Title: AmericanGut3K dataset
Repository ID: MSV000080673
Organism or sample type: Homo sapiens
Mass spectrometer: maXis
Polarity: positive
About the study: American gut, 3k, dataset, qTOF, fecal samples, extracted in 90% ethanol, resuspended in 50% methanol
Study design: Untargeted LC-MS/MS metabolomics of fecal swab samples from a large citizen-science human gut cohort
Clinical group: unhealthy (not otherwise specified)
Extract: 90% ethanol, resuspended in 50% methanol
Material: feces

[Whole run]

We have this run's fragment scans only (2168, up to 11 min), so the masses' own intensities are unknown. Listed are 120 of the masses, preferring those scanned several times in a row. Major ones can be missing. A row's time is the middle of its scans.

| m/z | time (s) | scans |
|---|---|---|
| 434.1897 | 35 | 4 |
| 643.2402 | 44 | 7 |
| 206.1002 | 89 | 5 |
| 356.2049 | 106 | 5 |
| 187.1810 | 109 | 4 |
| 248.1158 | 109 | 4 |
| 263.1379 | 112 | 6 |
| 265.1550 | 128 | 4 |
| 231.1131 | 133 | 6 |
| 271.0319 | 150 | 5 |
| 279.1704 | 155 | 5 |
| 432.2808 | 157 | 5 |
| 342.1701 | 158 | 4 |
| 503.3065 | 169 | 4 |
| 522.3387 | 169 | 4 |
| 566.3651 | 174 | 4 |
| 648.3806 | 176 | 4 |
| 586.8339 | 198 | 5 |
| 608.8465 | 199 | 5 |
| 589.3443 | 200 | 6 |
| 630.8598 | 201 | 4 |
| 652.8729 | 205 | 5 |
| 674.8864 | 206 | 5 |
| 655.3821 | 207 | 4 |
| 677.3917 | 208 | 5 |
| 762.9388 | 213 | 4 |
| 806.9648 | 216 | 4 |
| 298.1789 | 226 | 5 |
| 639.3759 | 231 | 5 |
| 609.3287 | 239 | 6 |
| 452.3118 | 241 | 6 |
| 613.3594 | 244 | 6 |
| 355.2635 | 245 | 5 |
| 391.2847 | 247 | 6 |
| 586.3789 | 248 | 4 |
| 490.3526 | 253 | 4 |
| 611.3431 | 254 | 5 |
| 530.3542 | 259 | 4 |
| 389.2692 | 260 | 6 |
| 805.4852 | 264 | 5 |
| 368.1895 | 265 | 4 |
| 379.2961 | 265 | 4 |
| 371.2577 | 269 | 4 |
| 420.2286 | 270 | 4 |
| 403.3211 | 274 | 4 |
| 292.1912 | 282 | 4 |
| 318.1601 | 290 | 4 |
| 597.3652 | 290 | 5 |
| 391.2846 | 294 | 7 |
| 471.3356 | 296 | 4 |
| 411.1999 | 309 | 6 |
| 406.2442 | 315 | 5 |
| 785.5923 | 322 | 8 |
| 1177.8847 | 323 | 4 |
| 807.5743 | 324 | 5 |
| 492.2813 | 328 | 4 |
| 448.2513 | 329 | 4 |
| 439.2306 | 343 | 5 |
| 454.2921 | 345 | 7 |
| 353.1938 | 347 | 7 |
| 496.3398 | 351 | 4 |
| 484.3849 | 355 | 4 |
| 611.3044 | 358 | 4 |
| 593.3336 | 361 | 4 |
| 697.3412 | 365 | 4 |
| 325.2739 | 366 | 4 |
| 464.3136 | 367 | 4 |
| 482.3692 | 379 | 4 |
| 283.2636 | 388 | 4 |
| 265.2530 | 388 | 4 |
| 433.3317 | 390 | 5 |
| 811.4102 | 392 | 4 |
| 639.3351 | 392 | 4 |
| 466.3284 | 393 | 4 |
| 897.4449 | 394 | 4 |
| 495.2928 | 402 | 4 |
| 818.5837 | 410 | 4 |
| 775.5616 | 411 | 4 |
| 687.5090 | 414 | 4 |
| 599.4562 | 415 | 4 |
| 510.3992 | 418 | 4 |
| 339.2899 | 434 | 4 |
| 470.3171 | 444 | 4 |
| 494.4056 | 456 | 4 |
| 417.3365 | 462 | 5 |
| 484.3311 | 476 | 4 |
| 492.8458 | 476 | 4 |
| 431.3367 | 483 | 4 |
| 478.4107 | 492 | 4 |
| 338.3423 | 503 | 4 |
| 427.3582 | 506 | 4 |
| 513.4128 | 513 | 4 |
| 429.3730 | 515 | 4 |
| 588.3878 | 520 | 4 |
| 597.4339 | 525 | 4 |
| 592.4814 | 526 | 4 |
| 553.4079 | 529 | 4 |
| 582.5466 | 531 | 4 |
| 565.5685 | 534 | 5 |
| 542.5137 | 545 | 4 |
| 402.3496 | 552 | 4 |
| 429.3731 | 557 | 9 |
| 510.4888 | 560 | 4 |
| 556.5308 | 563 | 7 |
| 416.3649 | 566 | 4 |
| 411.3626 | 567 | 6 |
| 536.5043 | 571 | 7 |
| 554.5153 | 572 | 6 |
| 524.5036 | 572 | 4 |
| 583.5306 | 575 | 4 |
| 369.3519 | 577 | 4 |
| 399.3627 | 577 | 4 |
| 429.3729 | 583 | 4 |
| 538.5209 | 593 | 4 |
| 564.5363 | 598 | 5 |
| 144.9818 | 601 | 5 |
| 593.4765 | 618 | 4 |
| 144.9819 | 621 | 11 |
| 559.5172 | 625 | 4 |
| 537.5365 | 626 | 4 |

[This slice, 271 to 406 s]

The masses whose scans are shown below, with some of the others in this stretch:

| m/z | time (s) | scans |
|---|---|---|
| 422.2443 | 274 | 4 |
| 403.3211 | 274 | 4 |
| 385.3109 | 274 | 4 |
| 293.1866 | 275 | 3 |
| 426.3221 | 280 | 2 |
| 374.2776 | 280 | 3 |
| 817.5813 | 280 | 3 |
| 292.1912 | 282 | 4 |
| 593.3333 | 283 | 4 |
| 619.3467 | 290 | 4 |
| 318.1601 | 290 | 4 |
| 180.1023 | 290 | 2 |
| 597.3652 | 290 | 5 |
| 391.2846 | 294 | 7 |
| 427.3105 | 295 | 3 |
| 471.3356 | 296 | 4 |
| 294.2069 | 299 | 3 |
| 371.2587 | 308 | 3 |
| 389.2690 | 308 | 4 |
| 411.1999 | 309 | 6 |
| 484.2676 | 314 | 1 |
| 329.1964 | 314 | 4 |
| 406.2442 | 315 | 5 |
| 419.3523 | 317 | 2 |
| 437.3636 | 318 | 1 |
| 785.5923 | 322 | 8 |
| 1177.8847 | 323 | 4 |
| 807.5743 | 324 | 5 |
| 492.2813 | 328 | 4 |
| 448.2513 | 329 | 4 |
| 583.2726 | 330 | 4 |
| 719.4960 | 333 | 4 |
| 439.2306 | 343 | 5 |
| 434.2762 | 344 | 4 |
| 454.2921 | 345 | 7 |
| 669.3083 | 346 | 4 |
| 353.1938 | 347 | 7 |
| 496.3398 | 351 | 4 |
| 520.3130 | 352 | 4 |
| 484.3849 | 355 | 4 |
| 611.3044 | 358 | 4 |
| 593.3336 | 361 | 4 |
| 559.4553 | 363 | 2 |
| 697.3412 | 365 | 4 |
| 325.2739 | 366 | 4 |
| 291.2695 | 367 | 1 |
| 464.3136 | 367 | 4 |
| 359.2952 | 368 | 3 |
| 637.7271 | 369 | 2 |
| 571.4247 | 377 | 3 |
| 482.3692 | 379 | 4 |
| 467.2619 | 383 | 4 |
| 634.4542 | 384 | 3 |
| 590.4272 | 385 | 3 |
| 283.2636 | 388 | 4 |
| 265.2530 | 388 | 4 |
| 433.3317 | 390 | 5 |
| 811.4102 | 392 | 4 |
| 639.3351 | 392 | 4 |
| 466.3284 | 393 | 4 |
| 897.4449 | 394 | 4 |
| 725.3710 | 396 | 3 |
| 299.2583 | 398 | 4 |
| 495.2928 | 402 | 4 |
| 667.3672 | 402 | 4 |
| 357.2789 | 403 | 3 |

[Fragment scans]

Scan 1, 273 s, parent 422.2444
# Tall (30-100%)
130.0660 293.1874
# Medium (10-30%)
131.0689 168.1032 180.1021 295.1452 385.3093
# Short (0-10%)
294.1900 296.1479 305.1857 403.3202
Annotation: Ion C25H32N3O3+, likely [M+H]+ of C25H31N3O3; structure open.
Annotated peaks: 130.0660 = C9H8N+; 168.1032 = C9H14NO2+; 180.1021 = C10H14NO2+; 293.1874 = C16H25N2O3+; 295.1452 = C18H19N2O2+; 305.1857 = C17H25N2O3+

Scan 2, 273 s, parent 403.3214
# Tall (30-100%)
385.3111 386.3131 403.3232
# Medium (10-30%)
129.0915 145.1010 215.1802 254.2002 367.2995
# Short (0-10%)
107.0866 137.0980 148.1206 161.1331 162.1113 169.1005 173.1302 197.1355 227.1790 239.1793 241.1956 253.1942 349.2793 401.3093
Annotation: The ion is C26H43O3+. This scan alone may not settle the call.
Annotated peaks: 107.0866 = C8H11+; 129.0915 = C7H13O2+; 145.1010 = C11H13+; 161.1331 = C12H17+; 215.1802 = C16H23+; 227.1790 = C17H23+; 241.1956 = C18H25+; 367.2995 = C26H39O+; 385.3111 = C26H41O2+; 403.3232 = C26H43O3+ (precursor)

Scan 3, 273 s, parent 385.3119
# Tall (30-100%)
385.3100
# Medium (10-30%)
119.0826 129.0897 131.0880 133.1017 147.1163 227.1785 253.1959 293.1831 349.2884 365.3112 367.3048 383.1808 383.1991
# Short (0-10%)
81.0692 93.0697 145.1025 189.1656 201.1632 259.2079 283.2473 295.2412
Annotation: Tentative composition C26H41O2+. This scan alone may not settle the call.

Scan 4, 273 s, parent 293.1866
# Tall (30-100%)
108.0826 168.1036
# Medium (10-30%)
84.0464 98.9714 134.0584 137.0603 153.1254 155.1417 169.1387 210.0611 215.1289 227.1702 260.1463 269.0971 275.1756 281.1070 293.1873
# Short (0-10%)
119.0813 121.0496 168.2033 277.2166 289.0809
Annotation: Tentative composition C16H25N2O3+.

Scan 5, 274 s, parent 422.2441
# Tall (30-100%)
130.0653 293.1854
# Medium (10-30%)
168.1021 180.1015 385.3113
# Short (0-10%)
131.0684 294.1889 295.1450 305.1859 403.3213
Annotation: Ion C25H32N3O3+, likely [M+H]+ of C25H31N3O3; structure open.
Annotated peaks: 130.0653 = C9H8N+; 168.1021 = C9H14NO2+; 180.1015 = C10H14NO2+; 293.1854 = C16H25N2O3+; 295.1450 = C18H19N2O2+; 305.1859 = C17H25N2O3+

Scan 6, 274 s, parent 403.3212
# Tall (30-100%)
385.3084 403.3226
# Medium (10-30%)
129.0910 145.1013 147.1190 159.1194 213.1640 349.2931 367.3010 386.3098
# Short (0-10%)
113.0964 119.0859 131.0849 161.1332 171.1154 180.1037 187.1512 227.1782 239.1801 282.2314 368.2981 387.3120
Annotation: The ion is C26H43O3+. This scan alone may not settle the call.

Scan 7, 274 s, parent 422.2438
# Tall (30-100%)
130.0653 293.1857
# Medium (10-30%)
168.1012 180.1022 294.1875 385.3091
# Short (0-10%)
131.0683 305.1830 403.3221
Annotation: Ion C25H32N3O3+, likely [M+H]+ of C25H31N3O3; structure open.
Annotated peaks: 130.0653 = C9H8N+; 180.1022 = C10H14NO2+; 293.1857 = C16H25N2O3+

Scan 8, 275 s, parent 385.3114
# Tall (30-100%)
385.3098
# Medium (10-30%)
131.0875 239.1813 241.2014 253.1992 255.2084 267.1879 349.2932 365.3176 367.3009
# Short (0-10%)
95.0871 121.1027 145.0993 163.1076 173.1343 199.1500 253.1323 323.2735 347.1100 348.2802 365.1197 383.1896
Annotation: Tentative composition C26H41O2+. This scan alone may not settle the call.

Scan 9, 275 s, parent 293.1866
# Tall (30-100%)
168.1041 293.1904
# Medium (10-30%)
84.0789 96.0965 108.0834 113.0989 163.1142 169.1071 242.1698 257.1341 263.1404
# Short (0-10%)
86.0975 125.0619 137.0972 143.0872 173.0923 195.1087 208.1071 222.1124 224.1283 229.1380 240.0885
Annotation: Tentative composition C16H25N2O3+. Some main peaks are unassigned, so the spectrum may be mixed.

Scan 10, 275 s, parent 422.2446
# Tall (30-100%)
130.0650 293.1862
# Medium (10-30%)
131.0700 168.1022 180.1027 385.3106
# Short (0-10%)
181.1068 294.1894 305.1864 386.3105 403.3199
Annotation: Ion C25H32N3O3+, likely [M+H]+ of C25H31N3O3; structure open.
Annotated peaks: 130.0650 = C9H8N+; 168.1022 = C9H14NO2+; 180.1027 = C10H14NO2+; 293.1862 = C16H25N2O3+; 305.1864 = C17H25N2O3+

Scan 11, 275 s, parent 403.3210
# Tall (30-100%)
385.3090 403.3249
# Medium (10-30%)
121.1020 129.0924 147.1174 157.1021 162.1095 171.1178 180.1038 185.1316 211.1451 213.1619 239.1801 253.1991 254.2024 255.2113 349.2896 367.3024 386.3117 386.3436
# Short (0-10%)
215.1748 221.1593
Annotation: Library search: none. No confident formula. Precursor loses 3 H2O to 349.2896. By mass alone: 171.1178 C13H15+, 157.1021 C12H13+, 147.1174 C11H15+, 121.1020 C9H13+.

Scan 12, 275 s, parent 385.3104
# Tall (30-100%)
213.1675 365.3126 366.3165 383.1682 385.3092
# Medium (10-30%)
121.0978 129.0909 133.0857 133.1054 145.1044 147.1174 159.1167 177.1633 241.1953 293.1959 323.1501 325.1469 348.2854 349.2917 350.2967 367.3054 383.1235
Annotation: Tentative composition C26H41O2+. Some main peaks are unassigned, so the spectrum may be mixed.

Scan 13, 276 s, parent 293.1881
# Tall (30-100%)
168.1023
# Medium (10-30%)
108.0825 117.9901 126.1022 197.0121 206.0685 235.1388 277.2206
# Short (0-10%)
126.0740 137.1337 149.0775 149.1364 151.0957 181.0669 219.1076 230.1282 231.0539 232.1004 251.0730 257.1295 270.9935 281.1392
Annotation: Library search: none. No confident formula.

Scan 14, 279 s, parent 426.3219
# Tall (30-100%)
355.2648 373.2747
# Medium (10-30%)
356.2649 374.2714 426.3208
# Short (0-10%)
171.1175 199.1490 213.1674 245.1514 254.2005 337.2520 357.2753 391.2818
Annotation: Likely cholic acid, CC(CCC(=O)O)C1CCC2C3C(O)CC4CC(O)CCC4(C)C3CC(O)C12C or a close isomer (C24H40O5, [M+NH4]+). This scan alone may not settle the call.
Annotated peaks: 171.1175 = C13H15+; 199.1490 = C15H19+; 337.2520 = C24H33O+; 355.2648 = C24H35O2+; 373.2747 = C24H37O3+; 374.2714 = C23H36NO3+; 426.3208 = C24H44NO5+ (precursor)
Structure candidates for C24H40O5 [M+NH4]+, most likely first: cholic acid, CC(CCC(=O)O)C1CCC2C3C(O)CC4CC(O)CCC4(C)C3CC(O)C12C: 0.13; Muricholic acid, CC(CCC(=O)O)C1CCC2C3C(O)C(O)C4CC(O)CCC4(C)C3CCC12C: 0.05; 1,3,12-Trihydroxycholan-24-oic acid, CC(CCC(=O)O)C1CCC2C3CCC4CC(O)CC(O)C4(C)C3CC(O)C12C: 0.04; none of these: 0.78

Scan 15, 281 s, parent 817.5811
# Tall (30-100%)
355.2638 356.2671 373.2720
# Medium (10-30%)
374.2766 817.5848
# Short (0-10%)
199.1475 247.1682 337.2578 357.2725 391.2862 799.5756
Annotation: Elutes with scan 14, and the two masses fit one molecule, C24H40O5, as [M+NH4]+ there and [2M+H]+ here. So this ion is probably C48H81O10+.

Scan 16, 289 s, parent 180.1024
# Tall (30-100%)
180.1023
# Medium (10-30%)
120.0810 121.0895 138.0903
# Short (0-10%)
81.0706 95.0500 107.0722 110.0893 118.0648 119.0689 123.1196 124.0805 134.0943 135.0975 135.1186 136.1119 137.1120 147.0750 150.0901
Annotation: Ion C10H14NO2+, likely [M+H]+ of C10H13NO2; structure open. This scan alone may not settle the call.
Annotated peaks: 81.0706 = C6H9+; 95.0500 = C6H7O+; 118.0648 = C8H8N+; 120.0810 = C8H10N+; 121.0895 = C8H11N+•; 136.1119 = C9H14N+; 180.1023 = C10H14NO2+ (precursor)

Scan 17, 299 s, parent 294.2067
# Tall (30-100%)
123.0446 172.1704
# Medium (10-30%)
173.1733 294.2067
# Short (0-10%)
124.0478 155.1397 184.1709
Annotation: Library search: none. Ranked ion formulas (unconfirmed): C17H28NO3+ 0.64. If right, neutral C17H27NO3, [M+H]+. Assuming C17H28NO3+: peaks explained: 184.1709 C11H22NO+, 172.1704 C10H22NO+, 123.0446 C7H7O2+.

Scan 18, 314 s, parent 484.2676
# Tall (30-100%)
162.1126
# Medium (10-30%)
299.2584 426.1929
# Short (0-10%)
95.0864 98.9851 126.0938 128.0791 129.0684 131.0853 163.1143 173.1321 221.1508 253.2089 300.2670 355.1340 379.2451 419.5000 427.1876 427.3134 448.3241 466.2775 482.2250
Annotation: Likely the lipid LPS 15:0 (C21H42NO9P, [M+H]+). This scan alone may not settle the call.
Annotated peaks: 95.0864 = C7H11+; 98.9851 = H4O4P+; 131.0853 = C10H11+; 162.1126 = C7H16NO3+; 173.1321 = C13H17+; 299.2584 = C18H35O3+

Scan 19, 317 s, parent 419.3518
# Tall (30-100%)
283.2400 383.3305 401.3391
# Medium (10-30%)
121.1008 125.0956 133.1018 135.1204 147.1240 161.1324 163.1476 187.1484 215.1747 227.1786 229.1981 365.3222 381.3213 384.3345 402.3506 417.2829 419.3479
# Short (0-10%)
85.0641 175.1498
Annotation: The ion is C27H47O3+.
Annotated peaks: 85.0641 = C5H9O+; 121.1008 = C9H13+; 125.0956 = C8H13O+; 133.1018 = C10H13+; 161.1324 = C12H17+; 163.1476 = C12H19+; 187.1484 = C14H19+; 365.3222 = C27H41+; 383.3305 = C27H43O+; 402.3506 = C27H46O2+•; 419.3479 = C27H47O3+ (precursor)

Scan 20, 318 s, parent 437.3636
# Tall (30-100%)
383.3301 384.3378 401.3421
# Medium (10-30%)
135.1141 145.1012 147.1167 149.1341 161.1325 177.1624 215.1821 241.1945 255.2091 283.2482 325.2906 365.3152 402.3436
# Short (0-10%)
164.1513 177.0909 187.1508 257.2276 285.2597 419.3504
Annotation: Tentatively 5beta-cholestane-3alpha,7alpha,12alpha,26-tetrol, CC(CO)CCCC(C)C1CCC2C3C(O)CC4CC(O)CCC4(C)C3CC(O)C12C or a related isomer (C27H48O4, [M+H]+).
Annotated peaks: 145.1012 = C11H13+; 147.1167 = C11H15+; 161.1325 = C12H17+; 177.0909 = C11H13O2+; 325.2906 = C24H37+; 383.3301 = C27H43O+; 384.3378 = C27H44O+•; 401.3421 = C27H45O2+

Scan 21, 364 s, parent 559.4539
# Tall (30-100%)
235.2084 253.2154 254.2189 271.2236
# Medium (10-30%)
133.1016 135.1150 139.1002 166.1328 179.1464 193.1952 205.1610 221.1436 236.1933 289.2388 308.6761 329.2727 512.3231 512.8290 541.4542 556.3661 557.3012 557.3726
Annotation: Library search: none. No confident formula. By mass alone: 133.1016 C10H13+.

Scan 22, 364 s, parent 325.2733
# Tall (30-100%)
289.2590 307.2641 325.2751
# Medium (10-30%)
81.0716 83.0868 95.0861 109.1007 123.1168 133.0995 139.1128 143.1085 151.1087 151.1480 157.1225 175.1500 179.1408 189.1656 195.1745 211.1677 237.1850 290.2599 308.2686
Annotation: The ion is C20H37O3+.
Annotated peaks: 95.0861 = C7H11+; 109.1007 = C8H13+; 123.1168 = C9H15+; 139.1128 = C9H15O+; 151.1480 = C11H19+; 157.1225 = C9H17O2+; 195.1745 = C13H23O+; 237.1850 = C15H25O2+; 290.2599 = C20H34O+•; 307.2641 = C20H35O2+; 325.2751 = C20H37O3+ (precursor)

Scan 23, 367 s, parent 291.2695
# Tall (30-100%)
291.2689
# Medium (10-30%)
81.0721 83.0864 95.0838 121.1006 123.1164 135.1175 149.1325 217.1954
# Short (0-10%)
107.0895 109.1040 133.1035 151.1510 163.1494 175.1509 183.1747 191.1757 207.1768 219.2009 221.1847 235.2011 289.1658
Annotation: The ion is C20H35O+.

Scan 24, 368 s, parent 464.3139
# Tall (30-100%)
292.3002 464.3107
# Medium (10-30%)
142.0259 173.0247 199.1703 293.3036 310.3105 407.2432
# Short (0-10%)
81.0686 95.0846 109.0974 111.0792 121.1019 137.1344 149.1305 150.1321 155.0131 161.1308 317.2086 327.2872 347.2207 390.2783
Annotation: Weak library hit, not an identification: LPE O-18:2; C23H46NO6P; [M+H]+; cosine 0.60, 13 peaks. No confident formula. By mass alone: 121.1019 C9H13+.

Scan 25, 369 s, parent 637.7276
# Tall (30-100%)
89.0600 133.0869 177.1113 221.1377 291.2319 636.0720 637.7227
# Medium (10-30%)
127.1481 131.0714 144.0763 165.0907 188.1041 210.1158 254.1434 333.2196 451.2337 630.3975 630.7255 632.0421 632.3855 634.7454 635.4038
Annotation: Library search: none. No confident formula. By mass alone: 133.0869 C6H13O3+, 127.1481 C9H19+, 89.0600 C4H9O2+. Commonly read as 133.0869 (polyethylene glycol unit), 89.0600 (polyethylene glycol unit), though other structures fit.

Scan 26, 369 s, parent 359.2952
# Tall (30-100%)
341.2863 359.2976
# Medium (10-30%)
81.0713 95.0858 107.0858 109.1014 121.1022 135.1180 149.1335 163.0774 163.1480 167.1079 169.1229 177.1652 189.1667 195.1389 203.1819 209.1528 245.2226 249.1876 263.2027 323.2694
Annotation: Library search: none. No confident formula. Precursor loses H2O to 341.2863. By mass alone: 169.1229 C10H17O2+, 163.1480 C12H19+, 149.1335 C11H17+, 121.1022 C9H13+, 109.1014 C8H13+, 107.0858 C8H11+, 95.0858 C7H11+.

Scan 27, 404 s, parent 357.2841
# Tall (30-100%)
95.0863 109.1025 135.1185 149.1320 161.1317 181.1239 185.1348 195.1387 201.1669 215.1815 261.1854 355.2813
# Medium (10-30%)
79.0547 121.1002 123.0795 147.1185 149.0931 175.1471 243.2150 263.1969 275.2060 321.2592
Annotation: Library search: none. No confident formula. By mass alone: 95.0863 C7H11+, 79.0547 C6H7+.

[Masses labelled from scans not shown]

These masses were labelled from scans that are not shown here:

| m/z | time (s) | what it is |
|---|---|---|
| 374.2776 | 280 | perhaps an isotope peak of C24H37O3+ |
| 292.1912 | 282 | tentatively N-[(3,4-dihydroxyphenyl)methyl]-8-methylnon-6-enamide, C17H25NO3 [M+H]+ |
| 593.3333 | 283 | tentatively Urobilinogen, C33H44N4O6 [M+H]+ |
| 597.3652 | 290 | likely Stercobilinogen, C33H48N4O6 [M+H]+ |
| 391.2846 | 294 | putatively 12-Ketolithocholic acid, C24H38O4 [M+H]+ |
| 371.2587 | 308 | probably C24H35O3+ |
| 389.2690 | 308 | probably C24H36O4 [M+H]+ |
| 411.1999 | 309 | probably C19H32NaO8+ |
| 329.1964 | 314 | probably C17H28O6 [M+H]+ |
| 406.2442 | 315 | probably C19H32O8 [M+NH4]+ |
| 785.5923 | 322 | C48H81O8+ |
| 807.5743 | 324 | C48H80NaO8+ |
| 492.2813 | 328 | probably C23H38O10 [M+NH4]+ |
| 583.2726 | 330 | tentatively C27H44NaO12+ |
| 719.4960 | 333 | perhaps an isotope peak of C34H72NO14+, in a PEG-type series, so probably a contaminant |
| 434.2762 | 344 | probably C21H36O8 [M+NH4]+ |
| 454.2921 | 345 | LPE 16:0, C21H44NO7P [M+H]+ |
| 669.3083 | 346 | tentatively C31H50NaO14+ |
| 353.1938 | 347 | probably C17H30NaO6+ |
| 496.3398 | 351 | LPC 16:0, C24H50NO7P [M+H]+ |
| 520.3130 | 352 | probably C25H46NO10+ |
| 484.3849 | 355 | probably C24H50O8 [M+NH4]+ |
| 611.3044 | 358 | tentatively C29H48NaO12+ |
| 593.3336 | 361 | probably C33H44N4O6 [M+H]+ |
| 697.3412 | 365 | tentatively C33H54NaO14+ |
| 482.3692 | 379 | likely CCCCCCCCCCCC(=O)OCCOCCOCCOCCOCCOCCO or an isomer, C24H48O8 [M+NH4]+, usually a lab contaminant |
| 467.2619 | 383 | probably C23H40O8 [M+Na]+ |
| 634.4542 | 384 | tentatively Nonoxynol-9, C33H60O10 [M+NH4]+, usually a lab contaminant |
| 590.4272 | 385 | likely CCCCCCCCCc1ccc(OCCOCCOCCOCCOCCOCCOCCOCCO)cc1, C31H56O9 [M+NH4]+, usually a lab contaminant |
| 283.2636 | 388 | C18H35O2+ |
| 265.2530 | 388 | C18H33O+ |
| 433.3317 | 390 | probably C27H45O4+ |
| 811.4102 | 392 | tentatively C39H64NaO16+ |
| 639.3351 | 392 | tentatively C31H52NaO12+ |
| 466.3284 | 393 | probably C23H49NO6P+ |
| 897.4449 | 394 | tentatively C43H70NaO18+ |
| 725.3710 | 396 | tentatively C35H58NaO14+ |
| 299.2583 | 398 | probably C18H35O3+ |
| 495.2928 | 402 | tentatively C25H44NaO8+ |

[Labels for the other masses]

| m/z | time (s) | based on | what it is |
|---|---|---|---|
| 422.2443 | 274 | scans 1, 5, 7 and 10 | probably C25H31N3O3 [M+H]+ |
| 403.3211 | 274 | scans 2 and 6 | probably C26H43O3+ |
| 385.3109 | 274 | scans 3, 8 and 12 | tentatively C26H41O2+ |
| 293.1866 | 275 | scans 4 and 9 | tentatively C16H25N2O3+ |
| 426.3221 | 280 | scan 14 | likely cholic acid or an isomer, C24H40O5 [M+NH4]+ |
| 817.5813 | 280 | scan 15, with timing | probably [2M+H]+ of the molecule that gives 426.3221 (likely cholic acid or an isomer) |
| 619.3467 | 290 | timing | probably [M+Na]+ of the molecule that gives 597.3652 (likely Stercobilinogen) |
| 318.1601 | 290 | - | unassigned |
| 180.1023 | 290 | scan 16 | probably C10H13NO2 [M+H]+ |
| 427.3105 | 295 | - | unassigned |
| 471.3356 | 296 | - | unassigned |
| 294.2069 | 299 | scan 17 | unassigned |
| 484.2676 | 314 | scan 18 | likely LPS 15:0, C21H42NO9P [M+H]+ |
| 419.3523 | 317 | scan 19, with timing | probably [M+H-H2O]+ of the molecule that gives 437.3636 (C27H48O4) |
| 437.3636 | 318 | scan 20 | tentatively 5beta-cholestane-3alpha,7alpha,12alpha,26-tetrol or an isomer, C27H48O4 [M+H]+ |
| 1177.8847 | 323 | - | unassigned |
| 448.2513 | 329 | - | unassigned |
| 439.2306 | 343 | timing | probably [M+Na]+ of the molecule that gives 434.2762 (C21H36O8) |
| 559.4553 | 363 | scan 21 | unassigned |
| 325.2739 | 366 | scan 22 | C20H37O3+ |
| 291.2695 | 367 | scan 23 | probably C20H35O+ |
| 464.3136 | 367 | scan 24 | unassigned |
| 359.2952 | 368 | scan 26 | unassigned |
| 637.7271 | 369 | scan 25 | unassigned |
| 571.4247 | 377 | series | probably an ethoxylated polymer, one of a series 44.026 Da apart in neutral mass |
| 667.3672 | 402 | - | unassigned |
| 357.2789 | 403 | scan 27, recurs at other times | unassigned (perhaps background, or a peak's tail) |

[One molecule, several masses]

- At 280 s, 2 masses probably come from one molecule, likely cholic acid or an isomer (C24H40O5): 426.3221 [M+NH4]+ and 817.5813 [2M+H]+.
- At 290 s, 2 masses probably come from one molecule, likely Stercobilinogen (C33H48N4O6): 597.3652 [M+H]+ and 619.3467 [M+Na]+.
- At 318 s, 2 masses probably come from one molecule, tentatively 5beta-cholestane-3alpha,7alpha,12alpha,26-tetrol or an isomer (C27H48O4): 437.3636 [M+H]+ and 419.3523 [M+H-H2O]+.
- At 344 s, 2 masses probably come from one molecule, C21H36O8: 434.2762 [M+NH4]+ and 439.2306 [M+Na]+.